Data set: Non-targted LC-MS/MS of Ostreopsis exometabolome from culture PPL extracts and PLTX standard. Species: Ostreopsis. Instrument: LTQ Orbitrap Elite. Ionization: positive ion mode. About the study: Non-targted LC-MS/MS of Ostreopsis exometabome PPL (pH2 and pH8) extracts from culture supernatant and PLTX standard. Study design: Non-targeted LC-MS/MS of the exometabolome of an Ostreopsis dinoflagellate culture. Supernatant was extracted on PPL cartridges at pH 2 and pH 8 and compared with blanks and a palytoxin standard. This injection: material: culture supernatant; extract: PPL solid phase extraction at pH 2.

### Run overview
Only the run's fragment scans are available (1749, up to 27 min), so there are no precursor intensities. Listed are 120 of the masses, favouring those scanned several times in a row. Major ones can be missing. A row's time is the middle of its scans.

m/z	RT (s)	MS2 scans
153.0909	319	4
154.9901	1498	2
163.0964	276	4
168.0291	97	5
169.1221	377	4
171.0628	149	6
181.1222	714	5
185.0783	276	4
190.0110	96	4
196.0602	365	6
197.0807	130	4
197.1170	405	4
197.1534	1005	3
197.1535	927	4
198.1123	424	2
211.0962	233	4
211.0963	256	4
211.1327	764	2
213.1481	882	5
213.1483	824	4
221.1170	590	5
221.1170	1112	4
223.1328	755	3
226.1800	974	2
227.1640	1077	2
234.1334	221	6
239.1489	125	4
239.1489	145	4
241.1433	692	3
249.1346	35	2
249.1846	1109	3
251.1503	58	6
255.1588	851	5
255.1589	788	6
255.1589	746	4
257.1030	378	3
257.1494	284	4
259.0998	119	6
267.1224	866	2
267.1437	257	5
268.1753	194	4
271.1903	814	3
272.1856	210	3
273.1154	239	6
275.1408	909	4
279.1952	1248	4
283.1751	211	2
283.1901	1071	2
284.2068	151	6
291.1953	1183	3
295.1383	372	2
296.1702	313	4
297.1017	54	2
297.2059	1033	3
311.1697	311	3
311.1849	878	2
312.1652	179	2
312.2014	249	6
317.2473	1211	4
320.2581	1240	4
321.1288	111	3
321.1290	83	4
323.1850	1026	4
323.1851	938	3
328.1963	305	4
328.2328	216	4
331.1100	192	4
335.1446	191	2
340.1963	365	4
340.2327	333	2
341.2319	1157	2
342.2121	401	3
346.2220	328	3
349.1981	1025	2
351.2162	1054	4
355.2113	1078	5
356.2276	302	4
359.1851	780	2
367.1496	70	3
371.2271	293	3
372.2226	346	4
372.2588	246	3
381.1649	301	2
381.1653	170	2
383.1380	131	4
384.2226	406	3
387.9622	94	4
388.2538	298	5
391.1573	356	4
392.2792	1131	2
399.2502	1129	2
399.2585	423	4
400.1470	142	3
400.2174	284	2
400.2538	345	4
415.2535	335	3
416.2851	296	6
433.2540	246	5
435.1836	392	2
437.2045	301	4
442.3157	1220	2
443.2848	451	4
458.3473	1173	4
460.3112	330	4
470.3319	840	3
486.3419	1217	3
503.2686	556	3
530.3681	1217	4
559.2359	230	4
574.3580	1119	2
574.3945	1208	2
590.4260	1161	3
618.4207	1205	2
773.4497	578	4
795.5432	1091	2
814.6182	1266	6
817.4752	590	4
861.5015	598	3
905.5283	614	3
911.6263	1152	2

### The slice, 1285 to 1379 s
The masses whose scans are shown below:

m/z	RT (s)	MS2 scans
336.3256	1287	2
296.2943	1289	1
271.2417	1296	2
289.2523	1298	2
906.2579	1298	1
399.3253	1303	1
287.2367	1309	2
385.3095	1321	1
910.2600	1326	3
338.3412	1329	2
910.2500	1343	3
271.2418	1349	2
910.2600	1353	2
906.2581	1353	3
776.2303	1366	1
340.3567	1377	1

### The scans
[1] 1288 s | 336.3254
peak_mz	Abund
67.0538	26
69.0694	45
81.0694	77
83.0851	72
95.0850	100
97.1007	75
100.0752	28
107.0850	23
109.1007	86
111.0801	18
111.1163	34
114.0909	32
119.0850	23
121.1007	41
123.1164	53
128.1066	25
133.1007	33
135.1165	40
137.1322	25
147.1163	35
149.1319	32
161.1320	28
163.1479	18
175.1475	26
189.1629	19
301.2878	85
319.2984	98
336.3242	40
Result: C22H42NO+; most likely C22H41NO as [M+H]+. No structure assigned.
Assigned peaks:
- 67.0538 = C5H7+
- 69.0694 = C5H9+
- 81.0694 = C6H9+
- 83.0851 = C6H11+
- 95.0850 = C7H11+
- 97.1007 = C7H13+
- 100.0752 = C5H10NO+
- 107.0850 = C8H11+
- 109.1007 = C8H13+
- 111.0801 = C7H11O+
- 111.1163 = C8H15+
- 114.0909 = C6H12NO+
- 119.0850 = C9H11+
- 121.1007 = C9H13+
- 123.1164 = C9H15+
- 128.1066 = C7H14NO+
- 133.1007 = C10H13+
- 135.1165 = C10H15+
- 137.1322 = C10H17+
- 147.1163 = C11H15+
- 149.1319 = C11H17+
- 161.1320 = C12H17+
- 163.1479 = C12H19+
- 175.1475 = C13H19+
- 301.2878 = C22H37+ (H2O + NH3 lost)
- 319.2984 = C22H39O+ (NH3 lost)
- 336.3242 = C22H42NO+ (precursor)

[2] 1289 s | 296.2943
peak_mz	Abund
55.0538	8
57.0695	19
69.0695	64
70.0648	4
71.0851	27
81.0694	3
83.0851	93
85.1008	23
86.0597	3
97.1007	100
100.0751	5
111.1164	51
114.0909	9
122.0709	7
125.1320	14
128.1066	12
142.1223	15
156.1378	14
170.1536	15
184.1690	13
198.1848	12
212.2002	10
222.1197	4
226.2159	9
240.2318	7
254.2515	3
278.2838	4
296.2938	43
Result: C19H38NO+; most likely C19H37NO as [M+H]+. No structure assigned.
Assigned peaks:
- 55.0538 = C4H7+
- 57.0695 = C4H9+
- 69.0695 = C5H9+
- 71.0851 = C5H11+
- 83.0851 = C6H11+
- 85.1008 = C6H13+
- 97.1007 = C7H13+
- 100.0751 = C5H10NO+
- 111.1164 = C8H15+
- 114.0909 = C6H12NO+
- 125.1320 = C9H17+
- 128.1066 = C7H14NO+
- 142.1223 = C8H16NO+
- 156.1378 = C9H18NO+
- 170.1536 = C10H20NO+
- 184.1690 = C11H22NO+
- 198.1848 = C12H24NO+ (C7H14 lost)
- 212.2002 = C13H26NO+ (C6H12 lost)
- 226.2159 = C14H28NO+ (C5H10 lost)
- 240.2318 = C15H30NO+ (C4H8 lost)
- 278.2838 = C19H36N+ (H2O lost)
- 296.2938 = C19H38NO+ (precursor)

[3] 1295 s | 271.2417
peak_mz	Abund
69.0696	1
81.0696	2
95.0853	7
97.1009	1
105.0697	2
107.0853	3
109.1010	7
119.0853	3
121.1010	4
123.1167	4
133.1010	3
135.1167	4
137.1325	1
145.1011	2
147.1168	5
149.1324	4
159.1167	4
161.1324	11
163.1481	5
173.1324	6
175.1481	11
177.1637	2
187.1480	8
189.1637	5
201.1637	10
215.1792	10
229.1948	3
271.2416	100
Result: Ion formula C20H31+; adduct and structure open.
Assigned peaks:
- 69.0696 = C5H9+
- 81.0696 = C6H9+
- 95.0853 = C7H11+
- 97.1009 = C7H13+
- 105.0697 = C8H9+
- 107.0853 = C8H11+
- 109.1010 = C8H13+
- 119.0853 = C9H11+
- 121.1010 = C9H13+
- 123.1167 = C9H15+
- 133.1010 = C10H13+
- 135.1167 = C10H15+
- 137.1325 = C10H17+
- 145.1011 = C11H13+
- 147.1168 = C11H15+
- 149.1324 = C11H17+
- 159.1167 = C12H15+
- 161.1324 = C12H17+
- 163.1481 = C12H19+
- 173.1324 = C13H17+ (C7H14 lost)
- 175.1481 = C13H19+ (C7H12 lost)
- 177.1637 = C13H21+ (C7H10 lost)
- 187.1480 = C14H19+ (C6H12 lost)
- 189.1637 = C14H21+ (C6H10 lost)
- 201.1637 = C15H21+ (C5H10 lost)
- 215.1792 = C16H23+ (C4H8 lost)
- 229.1948 = C17H25+ (C3H6 lost)
- 271.2416 = C20H31+ (precursor)

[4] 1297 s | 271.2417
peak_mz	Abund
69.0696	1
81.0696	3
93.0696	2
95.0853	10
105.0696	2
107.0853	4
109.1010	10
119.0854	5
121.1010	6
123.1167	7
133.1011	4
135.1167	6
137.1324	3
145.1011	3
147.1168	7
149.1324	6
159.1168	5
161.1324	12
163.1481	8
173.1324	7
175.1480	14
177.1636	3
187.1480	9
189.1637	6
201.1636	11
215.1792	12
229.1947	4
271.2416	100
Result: Ion formula C20H31+; adduct and structure open.
Assigned peaks:
- 69.0696 = C5H9+
- 81.0696 = C6H9+
- 93.0696 = C7H9+
- 95.0853 = C7H11+
- 105.0696 = C8H9+
- 107.0853 = C8H11+
- 109.1010 = C8H13+
- 119.0854 = C9H11+
- 121.1010 = C9H13+
- 123.1167 = C9H15+
- 133.1011 = C10H13+
- 135.1167 = C10H15+
- 137.1324 = C10H17+
- 145.1011 = C11H13+
- 147.1168 = C11H15+
- 149.1324 = C11H17+
- 159.1168 = C12H15+
- 161.1324 = C12H17+
- 163.1481 = C12H19+
- 173.1324 = C13H17+ (C7H14 lost)
- 175.1480 = C13H19+ (C7H12 lost)
- 177.1636 = C13H21+ (C7H10 lost)
- 187.1480 = C14H19+ (C6H12 lost)
- 189.1637 = C14H21+ (C6H10 lost)
- 201.1636 = C15H21+ (C5H10 lost)
- 215.1792 = C16H23+ (C4H8 lost)
- 229.1947 = C17H25+ (C3H6 lost)
- 271.2416 = C20H31+ (precursor)

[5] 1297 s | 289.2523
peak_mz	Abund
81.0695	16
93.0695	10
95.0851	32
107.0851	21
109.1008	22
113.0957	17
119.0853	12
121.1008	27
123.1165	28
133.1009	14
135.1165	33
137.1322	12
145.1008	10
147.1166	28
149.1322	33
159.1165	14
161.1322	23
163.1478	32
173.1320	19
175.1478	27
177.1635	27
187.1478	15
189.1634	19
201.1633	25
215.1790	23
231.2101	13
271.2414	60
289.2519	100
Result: C20H33O+; most likely C20H32O as [M+H]+. No structure assigned.
Assigned peaks:
- 81.0695 = C6H9+
- 93.0695 = C7H9+
- 95.0851 = C7H11+
- 107.0851 = C8H11+
- 109.1008 = C8H13+
- 113.0957 = C7H13O+
- 119.0853 = C9H11+
- 121.1008 = C9H13+
- 123.1165 = C9H15+
- 133.1009 = C10H13+
- 135.1165 = C10H15+
- 137.1322 = C10H17+
- 145.1008 = C11H13+
- 147.1166 = C11H15+
- 149.1322 = C11H17+
- 159.1165 = C12H15+
- 161.1322 = C12H17+
- 163.1478 = C12H19+
- 173.1320 = C13H17+
- 175.1478 = C13H19+
- 177.1635 = C13H21+
- 187.1478 = C14H19+
- 189.1634 = C14H21+
- 201.1633 = C15H21+ (C5H12O lost)
- 215.1790 = C16H23+ (C4H10O lost)
- 231.2101 = C17H27+ (C3H6O lost)
- 271.2414 = C20H31+ (H2O lost)
- 289.2519 = C20H33O+ (precursor)

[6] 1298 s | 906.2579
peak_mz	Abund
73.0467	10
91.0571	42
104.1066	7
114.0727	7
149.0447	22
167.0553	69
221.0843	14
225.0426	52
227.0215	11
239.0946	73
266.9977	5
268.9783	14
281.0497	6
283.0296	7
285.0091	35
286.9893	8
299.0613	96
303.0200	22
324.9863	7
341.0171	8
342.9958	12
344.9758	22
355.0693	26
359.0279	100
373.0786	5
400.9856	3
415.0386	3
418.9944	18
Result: Likely siloxane background ion.

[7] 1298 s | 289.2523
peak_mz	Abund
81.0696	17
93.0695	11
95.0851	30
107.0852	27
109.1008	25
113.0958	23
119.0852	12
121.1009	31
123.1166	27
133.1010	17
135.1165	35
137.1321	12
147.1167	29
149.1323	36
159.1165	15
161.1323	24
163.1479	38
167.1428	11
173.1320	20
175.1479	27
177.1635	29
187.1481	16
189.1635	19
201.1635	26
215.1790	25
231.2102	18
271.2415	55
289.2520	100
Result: Ion formula C20H33O+; adduct and structure open.
Assigned peaks:
- 81.0696 = C6H9+
- 93.0695 = C7H9+
- 95.0851 = C7H11+
- 107.0852 = C8H11+
- 109.1008 = C8H13+
- 113.0958 = C7H13O+
- 119.0852 = C9H11+
- 121.1009 = C9H13+
- 123.1166 = C9H15+
- 133.1010 = C10H13+
- 135.1165 = C10H15+
- 137.1321 = C10H17+
- 147.1167 = C11H15+
- 149.1323 = C11H17+
- 159.1165 = C12H15+
- 161.1323 = C12H17+
- 163.1479 = C12H19+
- 167.1428 = C11H19O+
- 173.1320 = C13H17+
- 175.1479 = C13H19+
- 177.1635 = C13H21+
- 187.1481 = C14H19+
- 189.1635 = C14H21+
- 201.1635 = C15H21+ (C5H12O lost)
- 215.1790 = C16H23+ (C4H10O lost)
- 231.2102 = C17H27+ (C3H6O lost)
- 271.2415 = C20H31+ (H2O lost)
- 289.2520 = C20H33O+ (precursor)

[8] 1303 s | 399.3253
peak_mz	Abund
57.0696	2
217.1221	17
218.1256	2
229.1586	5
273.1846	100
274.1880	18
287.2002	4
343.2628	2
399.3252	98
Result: Ion formula C27H43O2+; adduct and structure open.
Candidates for C27H42O2 [M+H]+, with the chance of each:
- CCCCCCC(C)(C)c1cc(O)c2c(c1)OC(C)(C)C(C)C1=C2CC(C)CC1 0.06
- CCCCCCC(C)(C)c1cc(OC)c(C2=CC3CCC2(C)C3(C)C)c(OC)c1 0.05
- C=C(C)C1CCC(C)=CC1c1c(OC)cc(C(C)(C)CCCCCC)cc1OC 0.05
- C=C1CC(c2c(OC)cc(C(C)(C)CCCCCC)cc2OC)C2CC1C2(C)C 0.03
- not listed 0.81
Assigned peaks:
- 217.1221 = C14H17O2+
- 229.1586 = C16H21O+
- 273.1846 = C18H25O2+
- 399.3252 = C27H43O2+ (precursor)

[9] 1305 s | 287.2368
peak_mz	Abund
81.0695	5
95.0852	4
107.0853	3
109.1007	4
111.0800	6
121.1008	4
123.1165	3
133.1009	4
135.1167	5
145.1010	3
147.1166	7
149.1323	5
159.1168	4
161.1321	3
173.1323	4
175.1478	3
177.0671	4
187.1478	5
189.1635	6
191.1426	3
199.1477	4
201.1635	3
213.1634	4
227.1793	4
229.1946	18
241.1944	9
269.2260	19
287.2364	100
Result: Ion formula C20H31O+; adduct and structure open.
Assigned peaks:
- 81.0695 = C6H9+
- 95.0852 = C7H11+
- 107.0853 = C8H11+
- 109.1007 = C8H13+
- 111.0800 = C7H11O+
- 121.1008 = C9H13+
- 123.1165 = C9H15+
- 133.1009 = C10H13+
- 135.1167 = C10H15+
- 145.1010 = C11H13+
- 147.1166 = C11H15+
- 149.1323 = C11H17+
- 159.1168 = C12H15+
- 161.1321 = C12H17+
- 173.1323 = C13H17+
- 175.1478 = C13H19+
- 187.1478 = C14H19+
- 189.1635 = C14H21+ (C6H10O lost)
- 191.1426 = C13H19O+ (C7H12 lost)
- 199.1477 = C15H19+ (C5H12O lost)
- 201.1635 = C15H21+ (C5H10O lost)
- 213.1634 = C16H21+ (C4H10O lost)
- 227.1793 = C17H23+ (C3H8O lost)
- 229.1946 = C17H25+ (C3H6O lost)
- 241.1944 = C18H25+ (C2H6O lost)
- 269.2260 = C20H29+ (H2O lost)
- 287.2364 = C20H31O+ (precursor)

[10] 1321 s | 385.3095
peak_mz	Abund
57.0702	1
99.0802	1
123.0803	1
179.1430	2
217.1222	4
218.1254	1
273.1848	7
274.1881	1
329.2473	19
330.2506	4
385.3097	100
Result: Tentative composition C26H41O2+.
Assigned peaks:
- 99.0802 = C6H11O+
- 123.0803 = C8H11O+
- 179.1430 = C12H19O+
- 217.1222 = C14H17O2+
- 273.1848 = C18H25O2+
- 329.2473 = C22H33O2+ (C4H8 lost)
- 385.3097 = C26H41O2+ (precursor)

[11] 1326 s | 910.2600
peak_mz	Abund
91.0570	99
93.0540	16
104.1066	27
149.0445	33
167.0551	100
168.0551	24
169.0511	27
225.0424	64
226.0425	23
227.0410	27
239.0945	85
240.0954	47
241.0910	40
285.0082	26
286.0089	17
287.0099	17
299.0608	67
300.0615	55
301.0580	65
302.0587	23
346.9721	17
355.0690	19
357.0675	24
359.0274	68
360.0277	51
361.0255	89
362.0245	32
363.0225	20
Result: Low-mass fragments fit 168.0551 C10H6N3+, 149.0445 C5H9O5+, 104.1066 C5H14NO+, 93.0540 C3H9O3+. No formula scored well. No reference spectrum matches.

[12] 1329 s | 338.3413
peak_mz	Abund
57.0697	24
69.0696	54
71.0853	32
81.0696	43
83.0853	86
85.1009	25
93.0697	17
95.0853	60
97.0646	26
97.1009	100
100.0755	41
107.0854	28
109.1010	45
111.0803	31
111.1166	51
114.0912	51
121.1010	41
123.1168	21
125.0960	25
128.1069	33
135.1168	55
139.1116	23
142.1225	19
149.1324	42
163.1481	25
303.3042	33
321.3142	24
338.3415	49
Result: Lipid FA 22:1 amide (C22H43NO, [M+H]+), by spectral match.
Assigned peaks:
- 57.0697 = C4H9+
- 69.0696 = C5H9+
- 71.0853 = C5H11+
- 81.0696 = C6H9+
- 83.0853 = C6H11+
- 85.1009 = C6H13+
- 93.0697 = C7H9+
- 95.0853 = C7H11+
- 97.0646 = C6H9O+
- 97.1009 = C7H13+
- 100.0755 = C5H10NO+
- 107.0854 = C8H11+
- 109.1010 = C8H13+
- 111.0803 = C7H11O+
- 111.1166 = C8H15+
- 114.0912 = C6H12NO+
- 121.1010 = C9H13+
- 123.1168 = C9H15+
- 125.0960 = C8H13O+
- 128.1069 = C7H14NO+
- 135.1168 = C10H15+
- 139.1116 = C9H15O+
- 142.1225 = C8H16NO+
- 149.1324 = C11H17+
- 163.1481 = C12H19+
- 303.3042 = C22H39+ (H2O + NH3 lost)
- 321.3142 = C22H41O+ (NH3 lost)
- 338.3415 = C22H44NO+ (precursor)

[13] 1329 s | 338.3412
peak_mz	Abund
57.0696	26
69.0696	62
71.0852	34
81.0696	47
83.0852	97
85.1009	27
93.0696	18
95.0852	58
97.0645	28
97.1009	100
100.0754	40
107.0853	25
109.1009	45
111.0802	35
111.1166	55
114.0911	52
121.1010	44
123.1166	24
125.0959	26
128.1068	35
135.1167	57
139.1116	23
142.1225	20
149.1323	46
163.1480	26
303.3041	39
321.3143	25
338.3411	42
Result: C22H44NO+; most likely C22H43NO as [M+H]+. No structure assigned.
Assigned peaks:
- 57.0696 = C4H9+
- 69.0696 = C5H9+
- 71.0852 = C5H11+
- 81.0696 = C6H9+
- 83.0852 = C6H11+
- 85.1009 = C6H13+
- 93.0696 = C7H9+
- 95.0852 = C7H11+
- 97.0645 = C6H9O+
- 97.1009 = C7H13+
- 100.0754 = C5H10NO+
- 107.0853 = C8H11+
- 109.1009 = C8H13+
- 111.0802 = C7H11O+
- 111.1166 = C8H15+
- 114.0911 = C6H12NO+
- 121.1010 = C9H13+
- 123.1166 = C9H15+
- 125.0959 = C8H13O+
- 128.1068 = C7H14NO+
- 135.1167 = C10H15+
- 139.1116 = C9H15O+
- 142.1225 = C8H16NO+
- 149.1323 = C11H17+
- 163.1480 = C12H19+
- 303.3041 = C22H39+ (H2O + NH3 lost)
- 321.3143 = C22H41O+ (NH3 lost)
- 338.3411 = C22H44NO+ (precursor)

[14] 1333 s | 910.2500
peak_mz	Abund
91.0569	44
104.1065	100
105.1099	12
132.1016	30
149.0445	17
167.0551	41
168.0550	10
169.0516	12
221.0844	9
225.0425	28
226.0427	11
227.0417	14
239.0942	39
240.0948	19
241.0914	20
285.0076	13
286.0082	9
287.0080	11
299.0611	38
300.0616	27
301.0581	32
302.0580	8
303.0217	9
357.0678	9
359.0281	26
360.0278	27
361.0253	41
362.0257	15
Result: Low-mass fragments fit 168.0550 C10H6N3+, 149.0445 C5H9O5+, 132.1016 C6H14NO2+, 104.1065 C5H14NO+. No formula scored well. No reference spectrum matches.

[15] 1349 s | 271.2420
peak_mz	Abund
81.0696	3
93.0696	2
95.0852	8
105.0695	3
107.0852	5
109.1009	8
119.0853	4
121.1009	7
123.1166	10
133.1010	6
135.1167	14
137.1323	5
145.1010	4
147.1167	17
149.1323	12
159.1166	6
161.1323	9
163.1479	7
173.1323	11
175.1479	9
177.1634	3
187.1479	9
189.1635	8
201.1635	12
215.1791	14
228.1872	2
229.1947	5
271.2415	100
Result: Ion formula C20H31+; adduct and structure open.
Assigned peaks:
- 81.0696 = C6H9+
- 93.0696 = C7H9+
- 95.0852 = C7H11+
- 105.0695 = C8H9+
- 107.0852 = C8H11+
- 109.1009 = C8H13+
- 119.0853 = C9H11+
- 121.1009 = C9H13+
- 123.1166 = C9H15+
- 133.1010 = C10H13+
- 135.1167 = C10H15+
- 137.1323 = C10H17+
- 145.1010 = C11H13+
- 147.1167 = C11H15+
- 149.1323 = C11H17+
- 159.1166 = C12H15+
- 161.1323 = C12H17+
- 163.1479 = C12H19+
- 173.1323 = C13H17+ (C7H14 lost)
- 175.1479 = C13H19+ (C7H12 lost)
- 177.1634 = C13H21+ (C7H10 lost)
- 187.1479 = C14H19+ (C6H12 lost)
- 189.1635 = C14H21+ (C6H10 lost)
- 201.1635 = C15H21+ (C5H10 lost)
- 215.1791 = C16H23+ (C4H8 lost)
- 228.1872 = C17H24+•
- 229.1947 = C17H25+ (C3H6 lost)
- 271.2415 = C20H31+ (precursor)

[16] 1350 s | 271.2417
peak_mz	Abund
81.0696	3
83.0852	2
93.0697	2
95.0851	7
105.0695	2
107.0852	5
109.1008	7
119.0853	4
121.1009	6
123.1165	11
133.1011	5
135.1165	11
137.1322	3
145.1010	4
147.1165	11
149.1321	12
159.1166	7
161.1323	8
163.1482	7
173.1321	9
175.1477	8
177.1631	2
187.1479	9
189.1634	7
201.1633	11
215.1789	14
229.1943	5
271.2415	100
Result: Ion formula C20H31+; adduct and structure open.
Assigned peaks:
- 81.0696 = C6H9+
- 83.0852 = C6H11+
- 93.0697 = C7H9+
- 95.0851 = C7H11+
- 105.0695 = C8H9+
- 107.0852 = C8H11+
- 109.1008 = C8H13+
- 119.0853 = C9H11+
- 121.1009 = C9H13+
- 123.1165 = C9H15+
- 133.1011 = C10H13+
- 135.1165 = C10H15+
- 137.1322 = C10H17+
- 145.1010 = C11H13+
- 147.1165 = C11H15+
- 149.1321 = C11H17+
- 159.1166 = C12H15+
- 161.1323 = C12H17+
- 163.1482 = C12H19+
- 173.1321 = C13H17+ (C7H14 lost)
- 175.1477 = C13H19+ (C7H12 lost)
- 177.1631 = C13H21+ (C7H10 lost)
- 187.1479 = C14H19+ (C6H12 lost)
- 189.1634 = C14H21+ (C6H10 lost)
- 201.1633 = C15H21+ (C5H10 lost)
- 215.1789 = C16H23+ (C4H8 lost)
- 229.1943 = C17H25+ (C3H6 lost)
- 271.2415 = C20H31+ (precursor)

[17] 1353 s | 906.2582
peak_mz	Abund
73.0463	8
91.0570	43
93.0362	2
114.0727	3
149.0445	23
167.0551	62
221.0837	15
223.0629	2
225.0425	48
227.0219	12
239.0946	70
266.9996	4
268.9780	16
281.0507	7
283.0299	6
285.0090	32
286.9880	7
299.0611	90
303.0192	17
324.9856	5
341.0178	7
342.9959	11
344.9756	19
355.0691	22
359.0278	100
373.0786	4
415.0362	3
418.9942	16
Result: Likely siloxane background ion.

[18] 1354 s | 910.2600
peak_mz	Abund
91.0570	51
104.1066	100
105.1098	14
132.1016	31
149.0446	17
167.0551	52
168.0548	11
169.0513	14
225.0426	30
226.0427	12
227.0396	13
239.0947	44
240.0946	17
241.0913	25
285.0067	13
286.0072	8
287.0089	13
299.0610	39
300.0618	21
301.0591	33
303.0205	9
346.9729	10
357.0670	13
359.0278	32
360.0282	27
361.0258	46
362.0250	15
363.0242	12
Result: Low-mass fragments fit 168.0548 C10H6N3+, 149.0446 C5H9O5+, 132.1016 C6H14NO2+, 104.1066 C5H14NO+. No formula scored well. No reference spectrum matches.

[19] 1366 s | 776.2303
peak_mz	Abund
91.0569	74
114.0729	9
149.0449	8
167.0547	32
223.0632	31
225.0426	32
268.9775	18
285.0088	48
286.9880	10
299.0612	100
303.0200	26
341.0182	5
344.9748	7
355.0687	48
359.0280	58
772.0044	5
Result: Likely siloxane background ion.

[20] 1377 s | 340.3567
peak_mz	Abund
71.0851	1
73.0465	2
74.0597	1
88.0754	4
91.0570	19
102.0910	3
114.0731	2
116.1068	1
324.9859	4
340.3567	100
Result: Low-mass fragments fit 116.1068 C6H14NO+, 102.0910 C5H12NO+, 88.0754 C4H10NO+. No formula scored well. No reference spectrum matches.

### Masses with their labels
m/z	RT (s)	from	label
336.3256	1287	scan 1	probably C22H41NO [M+H]+
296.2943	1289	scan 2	probably C19H37NO [M+H]+
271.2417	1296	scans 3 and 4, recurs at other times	C20H31+ (perhaps background, or a peak's tail)
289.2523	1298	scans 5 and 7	probably C20H32O [M+H]+
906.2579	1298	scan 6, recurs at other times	probably a siloxane background ion (perhaps background, or a peak's tail)
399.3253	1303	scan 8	C27H43O2+
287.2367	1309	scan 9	C20H31O+
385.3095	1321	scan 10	tentatively C26H41O2+
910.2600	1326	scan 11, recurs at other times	unknown (perhaps background, or a peak's tail)
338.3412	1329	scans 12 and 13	putatively FA 22:1 amide, C22H43NO [M+H]+, usually a lab contaminant
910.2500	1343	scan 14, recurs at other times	unknown (perhaps background, or a peak's tail)
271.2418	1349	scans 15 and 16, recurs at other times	C20H31+ (perhaps background, or a peak's tail)
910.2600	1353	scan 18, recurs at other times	unknown (perhaps background, or a peak's tail)
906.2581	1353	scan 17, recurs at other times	probably a siloxane background ion (perhaps background, or a peak's tail)
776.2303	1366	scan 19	probably a siloxane background ion
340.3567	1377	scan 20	unknown